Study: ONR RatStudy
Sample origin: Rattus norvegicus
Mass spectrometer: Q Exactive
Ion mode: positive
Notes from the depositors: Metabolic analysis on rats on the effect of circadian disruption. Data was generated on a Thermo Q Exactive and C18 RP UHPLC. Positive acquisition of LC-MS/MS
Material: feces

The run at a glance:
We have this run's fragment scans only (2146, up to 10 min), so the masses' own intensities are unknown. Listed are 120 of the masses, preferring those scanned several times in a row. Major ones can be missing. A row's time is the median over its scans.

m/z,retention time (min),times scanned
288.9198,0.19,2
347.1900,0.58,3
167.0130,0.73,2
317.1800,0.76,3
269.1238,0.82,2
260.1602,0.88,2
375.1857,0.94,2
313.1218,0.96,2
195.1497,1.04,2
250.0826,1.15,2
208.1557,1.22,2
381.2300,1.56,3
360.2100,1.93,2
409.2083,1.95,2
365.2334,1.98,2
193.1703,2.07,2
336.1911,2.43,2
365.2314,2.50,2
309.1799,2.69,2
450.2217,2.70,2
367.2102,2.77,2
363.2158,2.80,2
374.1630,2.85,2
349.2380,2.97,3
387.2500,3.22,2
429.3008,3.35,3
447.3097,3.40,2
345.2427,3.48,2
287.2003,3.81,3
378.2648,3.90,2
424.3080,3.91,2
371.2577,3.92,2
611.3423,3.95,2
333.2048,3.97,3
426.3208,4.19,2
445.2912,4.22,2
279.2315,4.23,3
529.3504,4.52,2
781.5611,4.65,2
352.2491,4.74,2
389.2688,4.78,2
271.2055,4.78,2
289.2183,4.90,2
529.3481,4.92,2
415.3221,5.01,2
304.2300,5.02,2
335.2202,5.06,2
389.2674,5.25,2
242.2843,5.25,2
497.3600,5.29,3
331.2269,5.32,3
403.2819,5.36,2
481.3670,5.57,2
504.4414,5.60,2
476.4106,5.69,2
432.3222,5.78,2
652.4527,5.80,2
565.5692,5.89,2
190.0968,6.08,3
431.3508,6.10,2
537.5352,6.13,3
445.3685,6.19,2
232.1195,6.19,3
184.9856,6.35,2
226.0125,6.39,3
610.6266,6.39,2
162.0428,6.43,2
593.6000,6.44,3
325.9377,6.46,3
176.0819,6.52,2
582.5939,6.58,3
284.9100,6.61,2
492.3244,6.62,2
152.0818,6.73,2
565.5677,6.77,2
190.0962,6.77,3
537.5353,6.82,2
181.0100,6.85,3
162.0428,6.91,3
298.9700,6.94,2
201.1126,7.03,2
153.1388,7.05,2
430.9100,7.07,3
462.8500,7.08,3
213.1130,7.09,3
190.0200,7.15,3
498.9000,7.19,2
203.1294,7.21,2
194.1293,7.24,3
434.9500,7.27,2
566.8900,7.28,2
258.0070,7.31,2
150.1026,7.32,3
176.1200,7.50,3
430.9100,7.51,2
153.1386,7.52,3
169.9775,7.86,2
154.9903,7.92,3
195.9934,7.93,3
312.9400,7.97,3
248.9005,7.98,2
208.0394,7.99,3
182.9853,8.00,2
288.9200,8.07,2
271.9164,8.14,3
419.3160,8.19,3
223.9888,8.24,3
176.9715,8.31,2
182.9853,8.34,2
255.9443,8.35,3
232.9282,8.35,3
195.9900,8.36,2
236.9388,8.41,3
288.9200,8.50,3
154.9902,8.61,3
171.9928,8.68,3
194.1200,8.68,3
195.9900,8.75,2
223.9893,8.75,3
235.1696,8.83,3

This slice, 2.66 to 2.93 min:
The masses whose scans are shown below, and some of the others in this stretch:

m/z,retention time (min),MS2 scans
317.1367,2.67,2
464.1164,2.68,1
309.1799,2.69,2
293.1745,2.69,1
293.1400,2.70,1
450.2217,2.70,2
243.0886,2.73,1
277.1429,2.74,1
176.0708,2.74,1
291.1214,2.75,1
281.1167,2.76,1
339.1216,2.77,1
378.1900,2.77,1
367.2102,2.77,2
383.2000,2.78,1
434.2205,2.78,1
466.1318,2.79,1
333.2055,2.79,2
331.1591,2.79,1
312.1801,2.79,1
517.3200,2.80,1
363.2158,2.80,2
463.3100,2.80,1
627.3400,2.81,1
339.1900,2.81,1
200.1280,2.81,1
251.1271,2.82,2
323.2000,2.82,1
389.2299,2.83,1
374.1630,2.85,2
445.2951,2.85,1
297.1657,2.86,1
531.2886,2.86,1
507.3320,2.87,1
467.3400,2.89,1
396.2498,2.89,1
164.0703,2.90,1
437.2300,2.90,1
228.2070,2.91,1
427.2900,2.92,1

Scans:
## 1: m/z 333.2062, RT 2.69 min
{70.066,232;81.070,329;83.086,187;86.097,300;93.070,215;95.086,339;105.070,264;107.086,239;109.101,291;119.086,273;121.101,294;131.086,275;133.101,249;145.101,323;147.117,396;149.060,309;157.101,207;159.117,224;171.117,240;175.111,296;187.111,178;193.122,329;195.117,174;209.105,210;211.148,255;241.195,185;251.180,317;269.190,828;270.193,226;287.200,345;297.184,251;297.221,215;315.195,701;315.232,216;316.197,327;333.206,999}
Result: Precursor loses H2O to 315.195, CH2O2 to 287.200, CH2O2 + H2O to 269.190. Small ions: 171.117 C13H15+, 159.117 C12H15+, 157.101 C12H13+, 147.117 C11H15+, 145.101 C11H13+, 133.101 C10H13+, 131.086 C10H11+, 121.101 C9H13+, 119.086 C9H11+, 109.101 C8H13+, 107.086 C8H11+, 105.070 C8H9+, 95.086 C7H11+, 93.070 C7H9+, 86.097 C5H12N+, 83.086 C6H11+, 81.070 C6H9+, 70.066 C4H8N+. Possible markers: 86.097 (leucine or isoleucine immonium), 70.066 (proline immonium).

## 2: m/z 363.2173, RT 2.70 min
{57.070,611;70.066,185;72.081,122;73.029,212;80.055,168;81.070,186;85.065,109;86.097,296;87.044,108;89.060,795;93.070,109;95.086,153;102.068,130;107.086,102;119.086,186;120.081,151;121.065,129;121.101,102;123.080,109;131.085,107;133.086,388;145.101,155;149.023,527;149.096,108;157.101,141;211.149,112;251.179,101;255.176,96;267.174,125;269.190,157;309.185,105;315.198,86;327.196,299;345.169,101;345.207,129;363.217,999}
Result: Precursor loses H2O to 345.207, 2 H2O to 327.196, 3 H2O to 309.185. Small ions: 157.101 C12H13+, 145.101 C11H13+, 131.085 C10H11+, 121.101 C9H13+, 120.081 C8H10N+, 119.086 C9H11+, 107.086 C8H11+, 95.086 C7H11+, 93.070 C7H9+, 89.060 C4H9O2+, 87.044 C4H7O2+, 86.097 C5H12N+, 81.070 C6H9+, 73.029 C3H5O2+, 72.081 C4H10N+, 70.066 C4H8N+, 57.070 C4H9+. Possible markers: 120.081 (phenylalanine immonium), 89.060 (polyethylene glycol unit), 86.097 (leucine or isoleucine immonium).

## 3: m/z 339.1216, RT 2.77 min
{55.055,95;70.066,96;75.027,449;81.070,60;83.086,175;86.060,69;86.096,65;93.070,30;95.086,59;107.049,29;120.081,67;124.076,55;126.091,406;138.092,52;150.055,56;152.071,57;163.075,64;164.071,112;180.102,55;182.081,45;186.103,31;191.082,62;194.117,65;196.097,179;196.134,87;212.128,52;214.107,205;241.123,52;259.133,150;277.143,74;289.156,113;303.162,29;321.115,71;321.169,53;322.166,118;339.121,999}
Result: Formula candidates: C12H23N2O7S+, score 0.23. Small ions: 120.081 C8H10N+, 95.086 C7H11+, 93.070 C7H9+, 86.096 C5H12N+, 86.060 C4H8NO+, 83.086 C6H11+, 81.070 C6H9+, 70.066 C4H8N+, 55.055 C4H7+. Possible markers: 120.081 (phenylalanine immonium), 70.066 (proline immonium).

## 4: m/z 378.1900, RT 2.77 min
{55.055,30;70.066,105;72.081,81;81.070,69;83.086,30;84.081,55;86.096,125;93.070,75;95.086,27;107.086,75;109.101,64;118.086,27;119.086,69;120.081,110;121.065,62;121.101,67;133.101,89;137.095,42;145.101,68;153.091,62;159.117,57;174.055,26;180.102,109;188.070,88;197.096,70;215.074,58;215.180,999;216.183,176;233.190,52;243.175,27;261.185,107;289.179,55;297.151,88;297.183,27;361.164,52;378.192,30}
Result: Formula candidates: C20H28NO6+, score 0.76. Assuming C20H28NO6+: assigned ions: 361.164 C20H25O6+, 289.179 C18H25O3+, 261.185 C17H25O2+, 233.190 C16H25O+, 215.180 C16H23+, 197.096 C14H13O+, 188.070 C11H10NO2+, 180.102 C10H14NO2+, 159.117 C12H15+, 153.091 C9H13O2+, 145.101 C11H13+, 137.095 C9H13O+, 133.101 C10H13+, 121.101 C9H13+, 121.065 C8H9O+, 119.086 C9H11+, 109.101 C8H13+, 107.086 C8H11+, 93.070 C7H9+, 81.070 C6H9+.

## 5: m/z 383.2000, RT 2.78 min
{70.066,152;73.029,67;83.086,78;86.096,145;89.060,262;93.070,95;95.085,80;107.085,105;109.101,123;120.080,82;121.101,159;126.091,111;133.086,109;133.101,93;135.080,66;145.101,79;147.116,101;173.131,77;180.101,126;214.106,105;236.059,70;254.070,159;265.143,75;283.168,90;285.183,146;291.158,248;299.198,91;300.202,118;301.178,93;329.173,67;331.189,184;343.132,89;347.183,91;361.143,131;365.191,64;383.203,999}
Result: Precursor loses H2O to 365.191. Small ions: 145.101 C11H13+, 133.101 C10H13+, 121.101 C9H13+, 120.080 C8H10N+, 109.101 C8H13+, 107.085 C8H11+, 95.085 C7H11+, 93.070 C7H9+, 89.060 C4H9O2+, 86.096 C5H12N+, 83.086 C6H11+, 73.029 C3H5O2+, 70.066 C4H8N+. Possible markers: 120.080 (phenylalanine immonium), 89.060 (polyethylene glycol unit), 86.096 (leucine or isoleucine immonium).

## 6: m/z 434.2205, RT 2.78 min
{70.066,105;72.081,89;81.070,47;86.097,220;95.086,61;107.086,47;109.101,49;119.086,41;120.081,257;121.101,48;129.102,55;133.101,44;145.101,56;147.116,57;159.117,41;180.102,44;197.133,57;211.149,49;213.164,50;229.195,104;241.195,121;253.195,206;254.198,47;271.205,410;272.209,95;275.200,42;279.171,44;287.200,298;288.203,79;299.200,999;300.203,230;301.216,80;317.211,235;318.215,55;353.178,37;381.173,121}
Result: Small ions: 147.116 C11H15+, 145.101 C11H13+, 120.081 C8H10N+, 95.086 C7H11+, 86.097 C5H12N+, 72.081 C4H10N+, 70.066 C4H8N+. Possible markers: 120.081 (phenylalanine immonium), 86.097 (leucine or isoleucine immonium).

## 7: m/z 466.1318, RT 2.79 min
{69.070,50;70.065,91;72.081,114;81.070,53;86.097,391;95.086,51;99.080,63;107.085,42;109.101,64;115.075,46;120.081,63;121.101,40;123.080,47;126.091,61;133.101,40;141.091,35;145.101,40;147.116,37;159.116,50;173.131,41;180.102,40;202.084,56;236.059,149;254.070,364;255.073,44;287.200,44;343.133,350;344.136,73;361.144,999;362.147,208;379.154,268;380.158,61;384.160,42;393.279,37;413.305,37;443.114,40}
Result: Small ions: 120.081 C8H10N+, 109.101 C8H13+, 95.086 C7H11+, 86.097 C5H12N+, 81.070 C6H9+, 72.081 C4H10N+, 70.065 C4H8N+. Possible markers: 86.097 (leucine or isoleucine immonium).

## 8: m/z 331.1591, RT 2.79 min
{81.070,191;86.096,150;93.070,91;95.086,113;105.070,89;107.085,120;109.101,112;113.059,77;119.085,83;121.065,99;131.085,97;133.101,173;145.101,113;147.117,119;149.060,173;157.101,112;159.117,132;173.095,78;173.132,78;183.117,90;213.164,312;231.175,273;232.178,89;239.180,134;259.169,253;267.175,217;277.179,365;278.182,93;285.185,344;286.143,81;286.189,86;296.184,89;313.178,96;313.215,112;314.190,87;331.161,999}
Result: Small ions: 159.117 C12H15+, 157.101 C12H13+, 147.117 C11H15+, 145.101 C11H13+, 133.101 C10H13+, 131.085 C10H11+, 119.085 C9H11+, 109.101 C8H13+, 107.085 C8H11+, 105.070 C8H9+, 95.086 C7H11+, 93.070 C7H9+, 86.096 C5H12N+, 81.070 C6H9+. Possible markers: 86.096 (leucine or isoleucine immonium).

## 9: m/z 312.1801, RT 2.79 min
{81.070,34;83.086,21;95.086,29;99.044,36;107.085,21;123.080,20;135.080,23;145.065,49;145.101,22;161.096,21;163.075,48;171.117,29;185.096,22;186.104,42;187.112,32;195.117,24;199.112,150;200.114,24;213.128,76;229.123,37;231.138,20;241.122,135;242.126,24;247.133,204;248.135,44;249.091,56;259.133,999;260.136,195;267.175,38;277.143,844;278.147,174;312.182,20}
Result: Best ion formula, uncertain: C16H26NO5+. Confidence 0.54.
Fragment ions:
312.182: C16H26NO5+ (precursor)
277.143: C16H21O4+ (H2O + NH3 lost)
259.133: C16H19O3+ (2 H2O + NH3 lost)
247.133: C15H19O3+
241.122: C16H17O2+
213.128: C15H17O+
199.112: C14H15O+
163.075: C10H11O2+
145.065: C10H9O+

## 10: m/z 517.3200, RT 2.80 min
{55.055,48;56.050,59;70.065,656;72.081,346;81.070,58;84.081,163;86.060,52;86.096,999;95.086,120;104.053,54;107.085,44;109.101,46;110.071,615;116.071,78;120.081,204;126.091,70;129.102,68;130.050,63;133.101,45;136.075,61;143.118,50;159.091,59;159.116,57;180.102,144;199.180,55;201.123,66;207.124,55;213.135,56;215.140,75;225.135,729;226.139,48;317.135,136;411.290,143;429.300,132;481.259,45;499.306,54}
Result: Small ions: 159.091 C10H11N2+, 130.050 C5H8NO3+, 120.081 C8H10N+, 116.071 C5H10NO2+, 95.086 C7H11+, 86.096 C5H12N+, 86.060 C4H8NO+, 84.081 C5H10N+, 81.070 C6H9+, 72.081 C4H10N+, 70.065 C4H8N+, 56.050 C3H6N+. Possible markers: 120.081 (phenylalanine immonium), 86.096 (leucine or isoleucine immonium), 84.081 (lysine or pipecolate immonium).

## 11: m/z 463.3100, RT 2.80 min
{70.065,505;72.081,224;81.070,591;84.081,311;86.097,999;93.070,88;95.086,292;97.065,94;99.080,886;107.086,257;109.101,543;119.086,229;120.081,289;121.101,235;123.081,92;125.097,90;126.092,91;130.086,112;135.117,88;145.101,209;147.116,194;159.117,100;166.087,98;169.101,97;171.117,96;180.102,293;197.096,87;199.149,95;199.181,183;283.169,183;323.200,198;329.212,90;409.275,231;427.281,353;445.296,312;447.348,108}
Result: Small ions: 171.117 C13H15+, 169.101 C13H13+, 159.117 C12H15+, 147.116 C11H15+, 145.101 C11H13+, 135.117 C10H15+, 125.097 C8H13O+, 121.101 C9H13+, 120.081 C8H10N+, 119.086 C9H11+, 109.101 C8H13+, 107.086 C8H11+, 95.086 C7H11+, 93.070 C7H9+, 86.097 C5H12N+, 84.081 C5H10N+, 81.070 C6H9+, 72.081 C4H10N+, 70.065 C4H8N+. Possible markers: 120.081 (phenylalanine immonium), 86.097 (leucine or isoleucine immonium), 84.081 (lysine or pipecolate immonium).

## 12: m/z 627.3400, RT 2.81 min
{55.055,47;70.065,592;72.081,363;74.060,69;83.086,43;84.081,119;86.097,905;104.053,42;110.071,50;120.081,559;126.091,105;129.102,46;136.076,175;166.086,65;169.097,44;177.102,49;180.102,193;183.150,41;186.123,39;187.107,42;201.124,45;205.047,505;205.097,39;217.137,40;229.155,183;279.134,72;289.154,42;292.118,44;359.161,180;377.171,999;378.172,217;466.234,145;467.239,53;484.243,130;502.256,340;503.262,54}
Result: Ion C33H47N4O8+, likely [M+H]+ of C33H46N4O8; structure open. Confidence 0.88. Likely class: Tetrapyrroles and derivatives. A better scan would help confirm this.
Fragment ions:
484.243: C26H34N3O6+
466.234: C26H32N3O5+
377.171: C19H25N2O6+
359.161: C19H23N2O5+
292.118: C15H18NO5+
289.154: C16H21N2O3+
279.134: C14H19N2O4+
229.155: C11H21N2O3+
205.047: C9H7N3O3+•
201.124: C9H17N2O3+
187.107: C8H15N2O3+
183.150: C10H19N2O+
180.102: C10H14NO2+
177.102: C10H13N2O+
169.097: C8H13N2O2+
166.086: C9H12NO2+
136.076: C8H10NO+
129.102: C6H13N2O+
126.091: C7H12NO+
120.081: C8H10N+
110.071: C5H8N3+
86.097: C5H12N+
84.081: C5H10N+
83.086: C6H11+
74.060: C3H8NO+
72.081: C4H10N+
70.065: C4H8N+
55.055: C4H7+

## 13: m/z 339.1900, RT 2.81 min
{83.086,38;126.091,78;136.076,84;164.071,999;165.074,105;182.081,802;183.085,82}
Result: Formula candidates: C17H27N2O5+, score 0.17.

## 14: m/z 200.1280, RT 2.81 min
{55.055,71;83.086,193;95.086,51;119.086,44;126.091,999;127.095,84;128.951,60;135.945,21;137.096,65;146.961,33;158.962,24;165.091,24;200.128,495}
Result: Ion C10H18NO3+, likely [M+H]+ of C10H17NO3; structure open. Confidence 0.84.
Fragment ions:
200.128: C10H18NO3+ (precursor)
137.096: C9H13O+ (CH5NO2 lost)
126.091: C7H12NO+ (C3H6O2 lost)
119.086: C9H11+
95.086: C7H11+
83.086: C6H11+
55.055: C4H7+

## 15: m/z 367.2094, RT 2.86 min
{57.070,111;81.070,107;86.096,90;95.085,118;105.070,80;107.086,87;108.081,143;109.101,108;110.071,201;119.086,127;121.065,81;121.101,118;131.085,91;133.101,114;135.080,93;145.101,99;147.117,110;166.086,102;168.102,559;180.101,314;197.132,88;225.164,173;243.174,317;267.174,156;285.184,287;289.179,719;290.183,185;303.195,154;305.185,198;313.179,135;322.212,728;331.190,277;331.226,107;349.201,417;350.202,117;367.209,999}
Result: Precursor loses H2O to 349.201, 2 H2O to 331.190, 3 H2O to 313.179, CH2O2 + H2O to 303.195. Small ions: 147.117 C11H15+, 145.101 C11H13+, 133.101 C10H13+, 131.085 C10H11+, 121.101 C9H13+, 119.086 C9H11+, 109.101 C8H13+, 108.081 C7H10N+, 107.086 C8H11+, 105.070 C8H9+, 95.085 C7H11+, 86.096 C5H12N+, 81.070 C6H9+, 57.070 C4H9+.

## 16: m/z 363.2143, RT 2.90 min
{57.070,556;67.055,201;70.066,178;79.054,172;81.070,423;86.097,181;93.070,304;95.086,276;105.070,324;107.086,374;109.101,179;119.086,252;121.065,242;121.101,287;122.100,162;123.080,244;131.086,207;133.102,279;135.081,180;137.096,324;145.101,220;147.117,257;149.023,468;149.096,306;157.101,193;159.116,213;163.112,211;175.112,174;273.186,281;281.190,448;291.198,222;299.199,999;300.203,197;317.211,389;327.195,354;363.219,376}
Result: Precursor loses 2 H2O to 327.195, CH2O2 to 317.211, CH2O2 + H2O to 299.199. Small ions: 163.112 C11H15O+, 159.116 C12H15+, 157.101 C12H13+, 147.117 C11H15+, 145.101 C11H13+, 133.102 C10H13+, 131.086 C10H11+, 121.101 C9H13+, 119.086 C9H11+, 109.101 C8H13+, 107.086 C8H11+, 105.070 C8H9+, 95.086 C7H11+, 93.070 C7H9+, 86.097 C5H12N+, 81.070 C6H9+, 79.054 C6H7+, 70.066 C4H8N+, 67.055 C5H7+, 57.070 C4H9+. Possible markers: 86.097 (leucine or isoleucine immonium), 70.066 (proline immonium).

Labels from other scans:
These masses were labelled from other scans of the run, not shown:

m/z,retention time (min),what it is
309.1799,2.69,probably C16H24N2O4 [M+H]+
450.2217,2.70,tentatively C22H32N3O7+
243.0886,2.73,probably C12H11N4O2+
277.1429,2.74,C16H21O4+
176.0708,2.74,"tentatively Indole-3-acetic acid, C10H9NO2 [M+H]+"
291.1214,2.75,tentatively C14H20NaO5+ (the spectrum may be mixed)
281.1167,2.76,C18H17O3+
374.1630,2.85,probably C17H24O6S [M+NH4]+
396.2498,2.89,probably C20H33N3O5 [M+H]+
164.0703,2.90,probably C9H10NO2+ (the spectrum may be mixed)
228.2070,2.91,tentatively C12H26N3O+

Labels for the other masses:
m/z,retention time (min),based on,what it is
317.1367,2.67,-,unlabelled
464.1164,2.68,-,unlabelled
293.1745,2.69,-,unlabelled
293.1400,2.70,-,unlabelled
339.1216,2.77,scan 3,unlabelled
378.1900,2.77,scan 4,unlabelled
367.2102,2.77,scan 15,unlabelled
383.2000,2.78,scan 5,unlabelled
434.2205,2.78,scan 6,unlabelled
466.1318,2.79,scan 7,unlabelled
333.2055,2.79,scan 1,unlabelled
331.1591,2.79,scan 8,unlabelled
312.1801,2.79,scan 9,tentatively C16H26NO5+
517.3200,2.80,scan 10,unlabelled
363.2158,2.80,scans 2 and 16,unlabelled
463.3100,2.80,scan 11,unlabelled
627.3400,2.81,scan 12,probably C33H46N4O8 [M+H]+
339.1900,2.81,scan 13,unlabelled
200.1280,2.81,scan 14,probably C10H17NO3 [M+H]+
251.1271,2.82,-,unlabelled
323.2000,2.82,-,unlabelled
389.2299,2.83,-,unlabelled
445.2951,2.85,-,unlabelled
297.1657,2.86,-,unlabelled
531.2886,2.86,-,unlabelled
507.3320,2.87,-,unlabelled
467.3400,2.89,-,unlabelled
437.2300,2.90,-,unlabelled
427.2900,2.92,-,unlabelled